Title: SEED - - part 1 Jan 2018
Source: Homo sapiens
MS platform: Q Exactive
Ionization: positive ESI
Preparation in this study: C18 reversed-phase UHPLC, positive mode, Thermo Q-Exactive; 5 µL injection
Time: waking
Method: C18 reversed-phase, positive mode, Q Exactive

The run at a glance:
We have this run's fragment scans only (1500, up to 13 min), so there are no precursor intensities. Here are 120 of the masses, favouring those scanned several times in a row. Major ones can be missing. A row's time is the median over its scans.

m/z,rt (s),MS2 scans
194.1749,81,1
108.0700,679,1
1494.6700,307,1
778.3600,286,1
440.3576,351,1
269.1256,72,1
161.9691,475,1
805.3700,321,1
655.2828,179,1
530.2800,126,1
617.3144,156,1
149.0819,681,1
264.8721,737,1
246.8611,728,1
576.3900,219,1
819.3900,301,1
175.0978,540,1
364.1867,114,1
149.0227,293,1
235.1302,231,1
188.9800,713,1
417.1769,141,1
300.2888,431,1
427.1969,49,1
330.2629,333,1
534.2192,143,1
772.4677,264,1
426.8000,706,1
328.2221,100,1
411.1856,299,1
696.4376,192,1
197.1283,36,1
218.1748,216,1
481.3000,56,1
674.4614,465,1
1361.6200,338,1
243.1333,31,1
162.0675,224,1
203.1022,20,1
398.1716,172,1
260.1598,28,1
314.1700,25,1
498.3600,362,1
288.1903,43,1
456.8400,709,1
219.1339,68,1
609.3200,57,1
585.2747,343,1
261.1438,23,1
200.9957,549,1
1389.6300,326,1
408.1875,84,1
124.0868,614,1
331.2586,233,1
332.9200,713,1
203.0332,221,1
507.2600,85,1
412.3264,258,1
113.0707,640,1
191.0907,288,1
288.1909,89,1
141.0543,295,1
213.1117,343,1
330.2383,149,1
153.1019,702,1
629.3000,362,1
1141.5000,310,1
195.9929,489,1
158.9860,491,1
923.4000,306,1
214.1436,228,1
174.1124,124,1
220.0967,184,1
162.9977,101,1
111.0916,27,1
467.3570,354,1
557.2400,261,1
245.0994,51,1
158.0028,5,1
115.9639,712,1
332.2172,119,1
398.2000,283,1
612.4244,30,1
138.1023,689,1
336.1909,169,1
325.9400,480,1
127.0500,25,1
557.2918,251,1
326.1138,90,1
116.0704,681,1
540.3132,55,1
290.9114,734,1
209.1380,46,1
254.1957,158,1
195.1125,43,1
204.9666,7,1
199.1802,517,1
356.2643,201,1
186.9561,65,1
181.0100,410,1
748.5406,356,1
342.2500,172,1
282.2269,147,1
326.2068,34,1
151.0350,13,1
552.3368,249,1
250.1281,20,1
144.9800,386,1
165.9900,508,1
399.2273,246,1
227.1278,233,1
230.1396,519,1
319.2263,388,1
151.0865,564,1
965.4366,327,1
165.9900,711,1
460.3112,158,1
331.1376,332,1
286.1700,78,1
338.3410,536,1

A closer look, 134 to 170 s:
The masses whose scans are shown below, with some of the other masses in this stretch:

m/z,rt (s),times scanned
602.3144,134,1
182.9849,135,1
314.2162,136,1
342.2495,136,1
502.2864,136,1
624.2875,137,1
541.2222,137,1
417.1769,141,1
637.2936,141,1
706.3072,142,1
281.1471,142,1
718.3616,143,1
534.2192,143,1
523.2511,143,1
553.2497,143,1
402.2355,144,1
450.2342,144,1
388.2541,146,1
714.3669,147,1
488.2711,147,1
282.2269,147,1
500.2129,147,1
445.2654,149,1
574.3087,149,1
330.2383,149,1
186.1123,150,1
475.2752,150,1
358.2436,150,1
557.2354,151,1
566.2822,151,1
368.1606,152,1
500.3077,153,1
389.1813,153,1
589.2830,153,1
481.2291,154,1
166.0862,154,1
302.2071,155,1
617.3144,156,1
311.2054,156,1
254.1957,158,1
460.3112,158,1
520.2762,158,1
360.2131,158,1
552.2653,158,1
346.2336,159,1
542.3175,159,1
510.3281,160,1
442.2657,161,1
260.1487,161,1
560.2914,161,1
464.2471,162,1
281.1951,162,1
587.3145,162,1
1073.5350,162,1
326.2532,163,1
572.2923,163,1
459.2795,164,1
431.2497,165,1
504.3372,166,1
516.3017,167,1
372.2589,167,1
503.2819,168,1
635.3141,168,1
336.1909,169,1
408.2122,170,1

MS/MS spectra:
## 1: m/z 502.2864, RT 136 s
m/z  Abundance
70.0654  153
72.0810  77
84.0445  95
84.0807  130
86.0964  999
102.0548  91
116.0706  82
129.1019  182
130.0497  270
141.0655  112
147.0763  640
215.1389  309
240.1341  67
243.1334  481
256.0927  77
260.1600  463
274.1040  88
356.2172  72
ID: C22H40N5O8+; most likely C22H39N5O8 as [M+H]+. No structure assigned.
Fragment ions:
356.2172 = C17H30N3O5+
274.1040 = C10H16N3O6+
260.1600 = C11H22N3O4+
256.0927 = C10H14N3O5+
243.1334 = C11H19N2O4+
240.1341 = C11H18N3O3+
215.1389 = C10H19N2O3+
147.0763 = C5H11N2O3+
141.0655 = C6H9N2O2+
130.0497 = C5H8NO3+
129.1019 = C6H13N2O+
116.0706 = C5H10NO2+
102.0548 = C4H8NO2+
86.0964 = C5H12N+
84.0807 = C5H10N+
84.0445 = C4H6NO+
72.0810 = C4H10N+
70.0654 = C4H8N+

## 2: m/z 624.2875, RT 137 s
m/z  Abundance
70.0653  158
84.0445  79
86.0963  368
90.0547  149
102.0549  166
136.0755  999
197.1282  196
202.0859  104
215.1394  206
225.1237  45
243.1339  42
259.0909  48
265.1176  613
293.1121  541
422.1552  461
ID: Best ion formula, uncertain: C28H42N5O11+.
Fragment ions:
422.1552 = C19H24N3O8+
293.1121 = C14H17N2O5+
265.1176 = C13H17N2O4+
243.1339 = C11H19N2O4+
225.1237 = C11H17N2O3+
215.1394 = C10H19N2O3+
202.0859 = C12H12NO2+
197.1282 = C10H17N2O2+
136.0755 = C8H10NO+
102.0549 = C4H8NO2+
90.0547 = C3H8NO2+
86.0963 = C5H12N+
84.0445 = C4H6NO+
70.0653 = C4H8N+

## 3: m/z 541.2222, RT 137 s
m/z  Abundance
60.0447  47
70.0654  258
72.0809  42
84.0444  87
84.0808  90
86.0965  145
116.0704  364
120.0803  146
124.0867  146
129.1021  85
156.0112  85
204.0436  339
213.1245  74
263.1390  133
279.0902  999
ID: By mass alone: 129.1021 C6H13N2O+, 124.0867 C6H10N3+, 120.0803 C8H10N+, 116.0704 C5H10NO2+, 86.0965 C5H12N+, 84.0808 C5H10N+, 84.0444 C4H6NO+, 70.0654 C4H8N+. Often a marker: 70.0654 (proline immonium); isomers are possible.

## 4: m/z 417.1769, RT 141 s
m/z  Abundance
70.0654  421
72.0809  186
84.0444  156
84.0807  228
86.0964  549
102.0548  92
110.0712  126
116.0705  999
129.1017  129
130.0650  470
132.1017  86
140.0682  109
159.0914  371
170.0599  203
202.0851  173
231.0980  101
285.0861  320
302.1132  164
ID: Best ion formula, uncertain: C20H25N4O6+.
Structure candidates for C20H24N4O6 [M+H]+, most likely first:
NC(Cc1c[nH]c2ccccc12)C(=O)NC(CC(=O)O)C(=O)N1CCCC1C(=O)O, p=0.39
NC(CC(=O)O)C(=O)NC(Cc1c[nH]c2ccccc12)C(=O)N1CCCC1C(=O)O, p=0.09
something else, p=0.52
Fragment ions:
302.1132 = C15H16N3O4+
285.0861 = C15H13N2O4+
231.0980 = C9H15N2O5+
202.0851 = C10H10N4O+•
170.0599 = C11H8NO+
159.0914 = C10H11N2+
140.0682 = C5H8N4O+•
132.1017 = C6H14NO2+
130.0650 = C9H8N+
129.1017 = C6H13N2O+
116.0705 = C5H10NO2+
110.0712 = C5H8N3+
102.0548 = C4H8NO2+
86.0964 = C5H12N+
84.0807 = C5H10N+
84.0444 = C4H6NO+
72.0809 = C4H10N+
70.0654 = C4H8N+

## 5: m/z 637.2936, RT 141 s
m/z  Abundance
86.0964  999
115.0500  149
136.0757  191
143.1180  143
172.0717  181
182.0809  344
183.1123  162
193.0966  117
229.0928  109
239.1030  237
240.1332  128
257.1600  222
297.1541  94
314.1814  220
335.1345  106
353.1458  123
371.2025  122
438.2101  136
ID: By mass alone: 172.0717 C6H10N3O3+, 143.1180 C7H15N2O+, 136.0757 C8H10NO+, 115.0500 C4H7N2O2+, 86.0964 C5H12N+. Often a marker: 136.0757 (tyrosine immonium); isomers are possible.

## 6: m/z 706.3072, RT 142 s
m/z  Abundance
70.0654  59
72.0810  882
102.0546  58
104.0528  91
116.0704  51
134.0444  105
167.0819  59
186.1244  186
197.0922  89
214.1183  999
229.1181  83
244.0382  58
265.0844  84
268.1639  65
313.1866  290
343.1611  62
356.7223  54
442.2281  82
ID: By mass alone: 167.0819 C8H11N2O2+, 116.0704 C5H10NO2+, 102.0546 C4H8NO2+, 72.0810 C4H10N+, 70.0654 C4H8N+.

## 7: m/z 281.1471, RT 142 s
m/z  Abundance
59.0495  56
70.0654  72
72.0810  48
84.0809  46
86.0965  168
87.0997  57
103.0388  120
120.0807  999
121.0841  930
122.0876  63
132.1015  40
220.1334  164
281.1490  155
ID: By mass alone: 103.0388 C4H7O3+, 86.0965 C5H12N+, 70.0654 C4H8N+, 59.0495 C3H7O+. Often a marker: 86.0965 (leucine or isoleucine immonium); isomers are possible.

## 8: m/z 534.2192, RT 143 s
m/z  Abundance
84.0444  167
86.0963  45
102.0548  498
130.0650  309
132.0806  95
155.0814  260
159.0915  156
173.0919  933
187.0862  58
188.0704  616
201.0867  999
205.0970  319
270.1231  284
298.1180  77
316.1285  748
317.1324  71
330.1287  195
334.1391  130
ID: C24H32N5O9+; most likely C24H31N5O9 as [M+H]+. No structure assigned. Likely class: Polypeptides.
Fragment ions:
334.1391 = C16H20N3O5+
330.1287 = C13H20N3O7+
316.1285 = C16H18N3O4+
298.1180 = C16H16N3O3+
270.1231 = C15H16N3O2+
205.0970 = C11H13N2O2+
201.0867 = C8H13N2O4+
188.0704 = C11H10NO2+
187.0862 = C11H11N2O+
173.0919 = C7H13N2O3+
159.0915 = C10H11N2+
155.0814 = C7H11N2O2+
132.0806 = C9H10N+
130.0650 = C9H8N+
102.0548 = C4H8NO2+
86.0963 = C5H12N+
84.0444 = C4H6NO+

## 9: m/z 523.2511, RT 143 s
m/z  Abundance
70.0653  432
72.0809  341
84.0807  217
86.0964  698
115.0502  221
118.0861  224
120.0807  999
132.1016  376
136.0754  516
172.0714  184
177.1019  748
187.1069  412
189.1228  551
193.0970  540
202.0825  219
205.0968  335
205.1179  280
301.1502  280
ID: C23H35N6O8+; most likely C23H34N6O8 as [M+H]+. No structure assigned. Likely class: Polypeptides.
Fragment ions:
301.1502 = C12H21N4O5+
205.1179 = C8H17N2O4+
205.0968 = C11H13N2O2+
202.0825 = C7H12N3O4+
193.0970 = C10H13N2O2+
189.1228 = C8H17N2O3+
187.1069 = C8H15N2O3+
177.1019 = C10H13N2O+
172.0714 = C6H10N3O3+
136.0754 = C8H10NO+
132.1016 = C6H14NO2+
120.0807 = C8H10N+
118.0861 = C5H12NO2+
115.0502 = C4H7N2O2+
86.0964 = C5H12N+
84.0807 = C5H10N+
72.0809 = C4H10N+
70.0653 = C4H8N+

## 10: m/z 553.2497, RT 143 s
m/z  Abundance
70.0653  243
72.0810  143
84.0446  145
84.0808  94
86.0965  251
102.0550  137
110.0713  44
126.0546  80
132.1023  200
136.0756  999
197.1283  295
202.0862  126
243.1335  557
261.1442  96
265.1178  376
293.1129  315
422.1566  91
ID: Tentatively CCC(C)C(NC(=O)C(CCC(=O)O)NC(=O)C(CCC(=O)O)NC(=O)C(N)Cc1ccc(O)cc1)C(=O)O or a related isomer (C25H36N4O10, [M+H]+).
Structure candidates for C25H36N4O10 [M+H]+, most likely first:
CCC(C)C(NC(=O)C(CCC(=O)O)NC(=O)C(CCC(=O)O)NC(=O)C(N)Cc1ccc(O)cc1)C(=O)O, p=0.17
CC(C)CC(NC(=O)C(CCC(=O)O)NC(=O)C(CCC(=O)O)NC(=O)C(N)Cc1ccc(O)cc1)C(=O)O (in silico), p=0.05
something else, p=0.78
Fragment ions:
293.1129 = C14H17N2O5+
265.1178 = C13H17N2O4+
261.1442 = C11H21N2O5+
243.1335 = C11H19N2O4+
202.0862 = C12H12NO2+
197.1283 = C10H17N2O2+
136.0756 = C8H10NO+
132.1023 = C6H14NO2+
126.0546 = C6H8NO2+
110.0713 = C5H8N3+
102.0550 = C4H8NO2+
86.0965 = C5H12N+
84.0808 = C5H10N+
84.0446 = C4H6NO+
72.0810 = C4H10N+
70.0653 = C4H8N+

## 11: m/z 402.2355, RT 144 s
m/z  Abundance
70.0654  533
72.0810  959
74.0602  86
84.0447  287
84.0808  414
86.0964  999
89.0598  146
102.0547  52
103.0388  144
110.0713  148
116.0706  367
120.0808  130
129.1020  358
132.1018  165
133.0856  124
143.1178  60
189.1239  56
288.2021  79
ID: By mass alone: 143.1178 C7H15N2O+, 133.0856 C6H13O3+, 132.1018 C6H14NO2+, 129.1020 C6H13N2O+, 120.0808 C8H10N+, 116.0706 C5H10NO2+, 110.0713 C5H8N3+, 103.0388 C4H7O3+, 102.0547 C4H8NO2+, 89.0598 C4H9O2+, 86.0964 C5H12N+, 84.0808 C5H10N+, 84.0447 C4H6NO+, 74.0602 C3H8NO+, 72.0810 C4H10N+, 70.0654 C4H8N+. Often a marker: 86.0964 (leucine or isoleucine immonium), 84.0808 (lysine or pipecolate immonium), 84.0447 (glutamate or glutamine fragment); isomers are possible.

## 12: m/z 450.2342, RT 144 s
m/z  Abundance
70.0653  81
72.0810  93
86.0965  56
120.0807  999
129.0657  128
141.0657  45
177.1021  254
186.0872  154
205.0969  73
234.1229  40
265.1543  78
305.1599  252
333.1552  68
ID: C21H32N5O6+; most likely C21H31N5O6 as [M+H]+. No structure assigned. Likely class: Polypeptides.
Structure candidates for C21H31N5O6 [M+H]+, most likely first:
CC(N)C(=O)NCC(=O)NCC(=O)NC(Cc1ccccc1)C(=O)NC(C(=O)O)C(C)C (in silico), p=0.22
something else, p=0.78
Fragment ions:
333.1552 = C16H21N4O4+
305.1599 = C15H21N4O3+
265.1543 = C14H21N2O3+
234.1229 = C12H16N3O2+
205.0969 = C11H13N2O2+
186.0872 = C7H12N3O3+
177.1021 = C10H13N2O+
141.0657 = C6H9N2O2+
129.0657 = C5H9N2O2+
120.0807 = C8H10N+
86.0965 = C5H12N+
72.0810 = C4H10N+
70.0653 = C4H8N+

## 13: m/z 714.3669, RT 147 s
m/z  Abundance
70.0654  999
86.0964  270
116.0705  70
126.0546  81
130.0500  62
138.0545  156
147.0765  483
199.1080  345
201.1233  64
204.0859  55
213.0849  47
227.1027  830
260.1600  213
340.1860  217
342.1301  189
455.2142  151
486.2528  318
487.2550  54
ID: By mass alone: 147.0765 C5H11N2O3+, 130.0500 C5H8NO3+, 126.0546 C6H8NO2+, 116.0705 C5H10NO2+, 86.0964 C5H12N+, 70.0654 C4H8N+. Often a marker: 86.0964 (leucine or isoleucine immonium), 70.0654 (proline immonium); isomers are possible.

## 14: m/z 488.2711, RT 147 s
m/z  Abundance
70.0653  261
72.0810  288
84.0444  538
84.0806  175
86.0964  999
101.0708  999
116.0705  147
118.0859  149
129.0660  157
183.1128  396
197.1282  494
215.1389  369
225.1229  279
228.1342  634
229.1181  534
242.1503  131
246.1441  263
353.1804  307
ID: C21H38N5O8+; most likely C21H37N5O8 as [M+H]+. No structure assigned.
Fragment ions:
353.1804 = C16H25N4O5+
246.1441 = C10H20N3O4+
242.1503 = C11H20N3O3+
229.1181 = C10H17N2O4+
228.1342 = C10H18N3O3+
225.1229 = C11H17N2O3+
215.1389 = C10H19N2O3+
197.1282 = C10H17N2O2+
183.1128 = C9H15N2O2+
129.0660 = C5H9N2O2+
118.0859 = C5H12NO2+
116.0705 = C5H10NO2+
101.0708 = C4H9N2O+
86.0964 = C5H12N+
84.0806 = C5H10N+
84.0444 = C4H6NO+
72.0810 = C4H10N+
70.0653 = C4H8N+

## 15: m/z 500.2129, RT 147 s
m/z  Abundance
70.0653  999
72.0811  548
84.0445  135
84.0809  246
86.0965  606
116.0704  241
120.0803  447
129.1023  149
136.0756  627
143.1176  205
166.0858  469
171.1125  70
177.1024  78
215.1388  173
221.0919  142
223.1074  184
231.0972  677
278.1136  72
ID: Best ion formula, uncertain: C24H30N5O7+.
Fragment ions:
278.1136 = C13H16N3O4+
231.0972 = C9H15N2O5+
223.1074 = C11H15N2O3+
221.0919 = C11H13N2O3+
215.1388 = C10H19N2O3+
177.1024 = C10H13N2O+
171.1125 = C8H15N2O2+
166.0858 = C9H12NO2+
143.1176 = C7H15N2O+
136.0756 = C8H10NO+
129.1023 = C6H13N2O+
120.0803 = C8H10N+
116.0704 = C5H10NO2+
86.0965 = C5H12N+
84.0809 = C5H10N+
84.0445 = C4H6NO+
72.0811 = C4H10N+
70.0653 = C4H8N+

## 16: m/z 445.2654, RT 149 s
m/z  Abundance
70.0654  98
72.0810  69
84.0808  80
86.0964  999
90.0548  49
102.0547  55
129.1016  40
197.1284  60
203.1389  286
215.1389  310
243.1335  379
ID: C20H37N4O7+; most likely C20H36N4O7 as [M+H]+. No structure assigned.
Structure candidates for C20H36N4O7 [M+H]+, most likely first:
CCC(C)C(NC(=O)C(C)NC(=O)C(CCC(=O)O)NC(=O)C(N)CC(C)C)C(=O)O (in silico), p=0.10
something else, p=0.90
Fragment ions:
243.1335 = C11H19N2O4+
215.1389 = C10H19N2O3+
203.1389 = C9H19N2O3+
197.1284 = C10H17N2O2+
129.1016 = C6H13N2O+
102.0547 = C4H8NO2+
90.0548 = C3H8NO2+
86.0964 = C5H12N+
84.0808 = C5H10N+
72.0810 = C4H10N+
70.0654 = C4H8N+

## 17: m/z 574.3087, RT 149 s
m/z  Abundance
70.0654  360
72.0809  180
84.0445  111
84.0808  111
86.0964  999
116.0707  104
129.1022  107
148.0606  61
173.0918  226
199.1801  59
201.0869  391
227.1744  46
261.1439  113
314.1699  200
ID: Formula candidates: C25H44N5O10+, score 0.11. By mass alone: 173.0918 C7H13N2O3+, 148.0606 C5H10NO4+, 129.1022 C6H13N2O+, 116.0707 C5H10NO2+, 86.0964 C5H12N+, 84.0808 C5H10N+, 84.0445 C4H6NO+, 72.0809 C4H10N+, 70.0654 C4H8N+. Often a marker: 86.0964 (leucine or isoleucine immonium), 70.0654 (proline immonium); isomers are possible.

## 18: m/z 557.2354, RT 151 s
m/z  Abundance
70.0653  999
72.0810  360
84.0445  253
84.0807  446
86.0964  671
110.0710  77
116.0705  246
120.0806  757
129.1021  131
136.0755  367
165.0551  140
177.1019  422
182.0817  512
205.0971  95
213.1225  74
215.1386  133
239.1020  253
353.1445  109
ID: By mass alone: 136.0755 C8H10NO+, 129.1021 C6H13N2O+, 120.0806 C8H10N+, 116.0705 C5H10NO2+, 110.0710 C5H8N3+, 86.0964 C5H12N+, 84.0807 C5H10N+, 84.0445 C4H6NO+, 72.0810 C4H10N+, 70.0653 C4H8N+. Often a marker: 136.0755 (tyrosine immonium), 120.0806 (phenylalanine immonium), 86.0964 (leucine or isoleucine immonium); isomers are possible.

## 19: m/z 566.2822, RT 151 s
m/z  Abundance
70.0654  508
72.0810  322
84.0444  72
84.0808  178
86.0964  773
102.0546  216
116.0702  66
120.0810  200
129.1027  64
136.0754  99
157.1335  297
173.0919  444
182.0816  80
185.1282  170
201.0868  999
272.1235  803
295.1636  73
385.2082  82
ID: Best ion formula, uncertain: C26H40N5O9+.
Fragment ions:
385.2082 = C17H29N4O6+
272.1235 = C11H18N3O5+
201.0868 = C8H13N2O4+
185.1282 = C9H17N2O2+
182.0816 = C9H12NO3+
173.0919 = C7H13N2O3+
157.1335 = C8H17N2O+
136.0754 = C8H10NO+
129.1027 = C6H13N2O+
120.0810 = C8H10N+
116.0702 = C5H10NO2+
102.0546 = C4H8NO2+
86.0964 = C5H12N+
84.0808 = C5H10N+
84.0444 = C4H6NO+
72.0810 = C4H10N+
70.0654 = C4H8N+

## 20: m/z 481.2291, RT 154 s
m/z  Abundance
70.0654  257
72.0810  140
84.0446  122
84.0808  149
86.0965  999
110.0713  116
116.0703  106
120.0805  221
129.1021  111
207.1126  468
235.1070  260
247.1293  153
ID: By mass alone: 129.1021 C6H13N2O+, 120.0805 C8H10N+, 116.0703 C5H10NO2+, 110.0713 C5H8N3+, 86.0965 C5H12N+, 84.0808 C5H10N+, 84.0446 C4H6NO+, 72.0810 C4H10N+, 70.0654 C4H8N+. Often a marker: 120.0805 (phenylalanine immonium), 86.0965 (leucine or isoleucine immonium), 70.0654 (proline immonium); isomers are possible.

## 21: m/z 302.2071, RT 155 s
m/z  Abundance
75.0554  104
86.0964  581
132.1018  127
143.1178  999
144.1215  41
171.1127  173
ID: C14H28N3O4+; most likely C14H27N3O4 as [M+H]+. No structure assigned.
Structure candidates for C14H27N3O4 [M+H]+, most likely first:
Gly-Ile-Ile, CCC(C)C(NC(=O)C(NC(=O)CN)C(C)CC)C(=O)O, p=0.17
Gly-Leu-Ile, CCC(C)C(NC(=O)C(CC(C)C)NC(=O)CN)C(=O)O, p=0.05
Gly-Ile-Leu, CCC(C)C(NC(=O)CN)C(=O)NC(CC(C)C)C(=O)O, p=0.04
something else, p=0.74
Fragment ions:
171.1127 = C8H15N2O2+
143.1178 = C7H15N2O+
132.1018 = C6H14NO2+
86.0964 = C5H12N+
75.0554 = C2H7N2O+

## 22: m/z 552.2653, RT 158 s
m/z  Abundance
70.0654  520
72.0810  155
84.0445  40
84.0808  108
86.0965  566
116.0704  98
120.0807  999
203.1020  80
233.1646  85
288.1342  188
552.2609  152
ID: By mass alone: 120.0807 C8H10N+, 116.0704 C5H10NO2+, 86.0965 C5H12N+, 84.0808 C5H10N+, 72.0810 C4H10N+, 70.0654 C4H8N+. Often a marker: 120.0807 (phenylalanine immonium), 86.0965 (leucine or isoleucine immonium), 70.0654 (proline immonium); isomers are possible.

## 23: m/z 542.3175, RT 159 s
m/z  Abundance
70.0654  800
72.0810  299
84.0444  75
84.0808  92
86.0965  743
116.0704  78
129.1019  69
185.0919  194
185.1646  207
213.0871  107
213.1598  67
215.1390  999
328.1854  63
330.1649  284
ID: Tentatively CC(C)CC(N)C(=O)NC(CC(=O)O)C(=O)NC(C(=O)N1CCCC1C(=O)NC(C(=O)O)C(C)C)C(C)C or a related isomer (C25H43N5O8, [M+H]+). Likely class: Polypeptides.
Fragment ions:
330.1649 = C14H24N3O6+
328.1854 = C15H26N3O5+
215.1390 = C10H19N2O3+
213.1598 = C11H21N2O2+
213.0871 = C9H13N2O4+
185.1646 = C10H21N2O+
185.0919 = C8H13N2O3+
129.1019 = C6H13N2O+
116.0704 = C5H10NO2+
86.0965 = C5H12N+
84.0808 = C5H10N+
84.0444 = C4H6NO+
72.0810 = C4H10N+
70.0654 = C4H8N+

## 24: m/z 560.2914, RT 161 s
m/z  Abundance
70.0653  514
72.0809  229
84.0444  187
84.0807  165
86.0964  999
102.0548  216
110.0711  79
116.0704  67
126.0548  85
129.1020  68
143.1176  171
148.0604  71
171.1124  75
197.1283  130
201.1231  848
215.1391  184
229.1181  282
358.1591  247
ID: Best ion formula, uncertain: C24H42N5O10+. This spectrum alone may not be enough to confirm it.
Fragment ions:
358.1591 = C15H24N3O7+
229.1181 = C10H17N2O4+
215.1391 = C10H19N2O3+
201.1231 = C9H17N2O3+
197.1283 = C10H17N2O2+
171.1124 = C8H15N2O2+
148.0604 = C5H10NO4+
143.1176 = C7H15N2O+
129.1020 = C6H13N2O+
126.0548 = C6H8NO2+
116.0704 = C5H10NO2+
110.0711 = C5H8N3+
102.0548 = C4H8NO2+
86.0964 = C5H12N+
84.0807 = C5H10N+
84.0444 = C4H6NO+
72.0809 = C4H10N+
70.0653 = C4H8N+

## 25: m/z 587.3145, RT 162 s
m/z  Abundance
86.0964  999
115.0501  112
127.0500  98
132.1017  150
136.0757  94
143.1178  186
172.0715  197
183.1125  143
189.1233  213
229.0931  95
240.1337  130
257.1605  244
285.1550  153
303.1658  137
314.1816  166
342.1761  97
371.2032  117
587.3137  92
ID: By mass alone: 172.0715 C6H10N3O3+, 143.1178 C7H15N2O+, 136.0757 C8H10NO+, 132.1017 C6H14NO2+, 127.0500 C5H7N2O2+, 115.0501 C4H7N2O2+, 86.0964 C5H12N+.

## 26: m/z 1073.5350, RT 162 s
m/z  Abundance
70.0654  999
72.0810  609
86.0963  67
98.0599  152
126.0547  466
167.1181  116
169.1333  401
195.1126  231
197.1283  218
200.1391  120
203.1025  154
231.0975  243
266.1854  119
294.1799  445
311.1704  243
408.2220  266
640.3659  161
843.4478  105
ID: By mass alone: 169.1333 C9H17N2O+, 167.1181 C9H15N2O+, 126.0547 C6H8NO2+, 98.0599 C5H8NO+, 86.0963 C5H12N+, 72.0810 C4H10N+, 70.0654 C4H8N+. Often a marker: 70.0654 (proline immonium); isomers are possible.

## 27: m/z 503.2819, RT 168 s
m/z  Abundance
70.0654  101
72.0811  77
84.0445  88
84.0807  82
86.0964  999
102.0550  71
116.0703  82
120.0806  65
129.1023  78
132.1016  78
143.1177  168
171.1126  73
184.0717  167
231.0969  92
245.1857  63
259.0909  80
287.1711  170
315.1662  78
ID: Formula candidates: C21H39N6O8+, score 0.20. By mass alone: 171.1126 C8H15N2O2+, 143.1177 C7H15N2O+, 132.1016 C6H14NO2+, 129.1023 C6H13N2O+, 120.0806 C8H10N+, 116.0703 C5H10NO2+, 102.0550 C4H8NO2+, 86.0964 C5H12N+, 84.0807 C5H10N+, 84.0445 C4H6NO+, 72.0811 C4H10N+, 70.0654 C4H8N+.

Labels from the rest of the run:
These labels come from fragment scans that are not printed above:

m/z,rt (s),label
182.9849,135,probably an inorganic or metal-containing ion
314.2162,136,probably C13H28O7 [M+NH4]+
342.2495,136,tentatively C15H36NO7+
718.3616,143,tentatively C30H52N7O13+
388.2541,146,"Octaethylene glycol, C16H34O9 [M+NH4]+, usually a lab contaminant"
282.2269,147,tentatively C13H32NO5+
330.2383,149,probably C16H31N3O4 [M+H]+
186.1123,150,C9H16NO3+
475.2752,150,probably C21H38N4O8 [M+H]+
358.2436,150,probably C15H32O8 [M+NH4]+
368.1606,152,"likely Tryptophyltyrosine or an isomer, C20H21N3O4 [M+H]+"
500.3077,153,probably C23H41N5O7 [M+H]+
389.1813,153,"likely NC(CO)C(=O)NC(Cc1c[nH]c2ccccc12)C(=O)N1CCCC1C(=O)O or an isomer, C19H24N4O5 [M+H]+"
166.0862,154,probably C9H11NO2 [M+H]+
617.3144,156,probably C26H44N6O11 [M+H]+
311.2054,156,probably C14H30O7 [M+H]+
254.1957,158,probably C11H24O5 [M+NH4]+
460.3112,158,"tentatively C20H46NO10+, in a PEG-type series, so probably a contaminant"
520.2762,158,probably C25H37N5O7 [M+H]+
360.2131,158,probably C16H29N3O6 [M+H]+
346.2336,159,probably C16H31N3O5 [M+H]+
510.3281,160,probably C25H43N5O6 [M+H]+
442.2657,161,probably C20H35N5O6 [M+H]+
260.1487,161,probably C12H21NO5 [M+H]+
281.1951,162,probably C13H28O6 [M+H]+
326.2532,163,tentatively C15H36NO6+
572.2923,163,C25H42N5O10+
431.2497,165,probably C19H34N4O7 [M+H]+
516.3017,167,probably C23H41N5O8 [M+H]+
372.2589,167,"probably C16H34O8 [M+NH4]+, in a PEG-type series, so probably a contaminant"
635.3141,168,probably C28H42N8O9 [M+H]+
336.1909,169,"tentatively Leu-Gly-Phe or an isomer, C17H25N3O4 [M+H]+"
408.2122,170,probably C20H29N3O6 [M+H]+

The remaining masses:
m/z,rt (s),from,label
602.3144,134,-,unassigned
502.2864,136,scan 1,probably C22H39N5O8 [M+H]+
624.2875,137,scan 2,tentatively C28H42N5O11+
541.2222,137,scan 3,unassigned
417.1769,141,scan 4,tentatively C20H25N4O6+
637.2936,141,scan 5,unassigned
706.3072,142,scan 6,unassigned
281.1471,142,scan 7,unassigned
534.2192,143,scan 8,probably C24H31N5O9 [M+H]+
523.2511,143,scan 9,probably C23H34N6O8 [M+H]+
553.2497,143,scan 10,"tentatively CCC(C)C(NC(=O)C(CCC(=O)O)NC(=O)C(CCC(=O)O)NC(=O)C(N)Cc1ccc(O)cc1)C(=O)O or an isomer, C25H36N4O10 [M+H]+"
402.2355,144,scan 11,unassigned
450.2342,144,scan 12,probably C21H31N5O6 [M+H]+
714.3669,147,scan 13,unassigned
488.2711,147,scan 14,probably C21H37N5O8 [M+H]+
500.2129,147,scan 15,tentatively C24H30N5O7+
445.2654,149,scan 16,probably C20H36N4O7 [M+H]+
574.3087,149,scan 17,unassigned
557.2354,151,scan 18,unassigned
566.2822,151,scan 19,tentatively C26H40N5O9+
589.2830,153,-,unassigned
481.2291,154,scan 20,unassigned
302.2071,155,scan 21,probably C14H27N3O4 [M+H]+
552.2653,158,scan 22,unassigned
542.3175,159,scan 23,"tentatively CC(C)CC(N)C(=O)NC(CC(=O)O)C(=O)NC(C(=O)N1CCCC1C(=O)NC(C(=O)O)C(C)C)C(C)C or an isomer, C25H43N5O8 [M+H]+"
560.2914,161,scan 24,tentatively C24H42N5O10+
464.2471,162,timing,probably [M+Na]+ of the molecule that gives 442.2657 (C20H35N5O6)
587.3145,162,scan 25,unassigned
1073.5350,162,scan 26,unassigned
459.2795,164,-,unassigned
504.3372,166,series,"probably a PEG-type polymer or detergent, in a series with steps of C2H4O"
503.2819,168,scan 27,unassigned

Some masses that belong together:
- At 161 s, 2 masses probably come from one molecule, C20H35N5O6: 442.2657 [M+H]+ and 464.2471 [M+Na]+.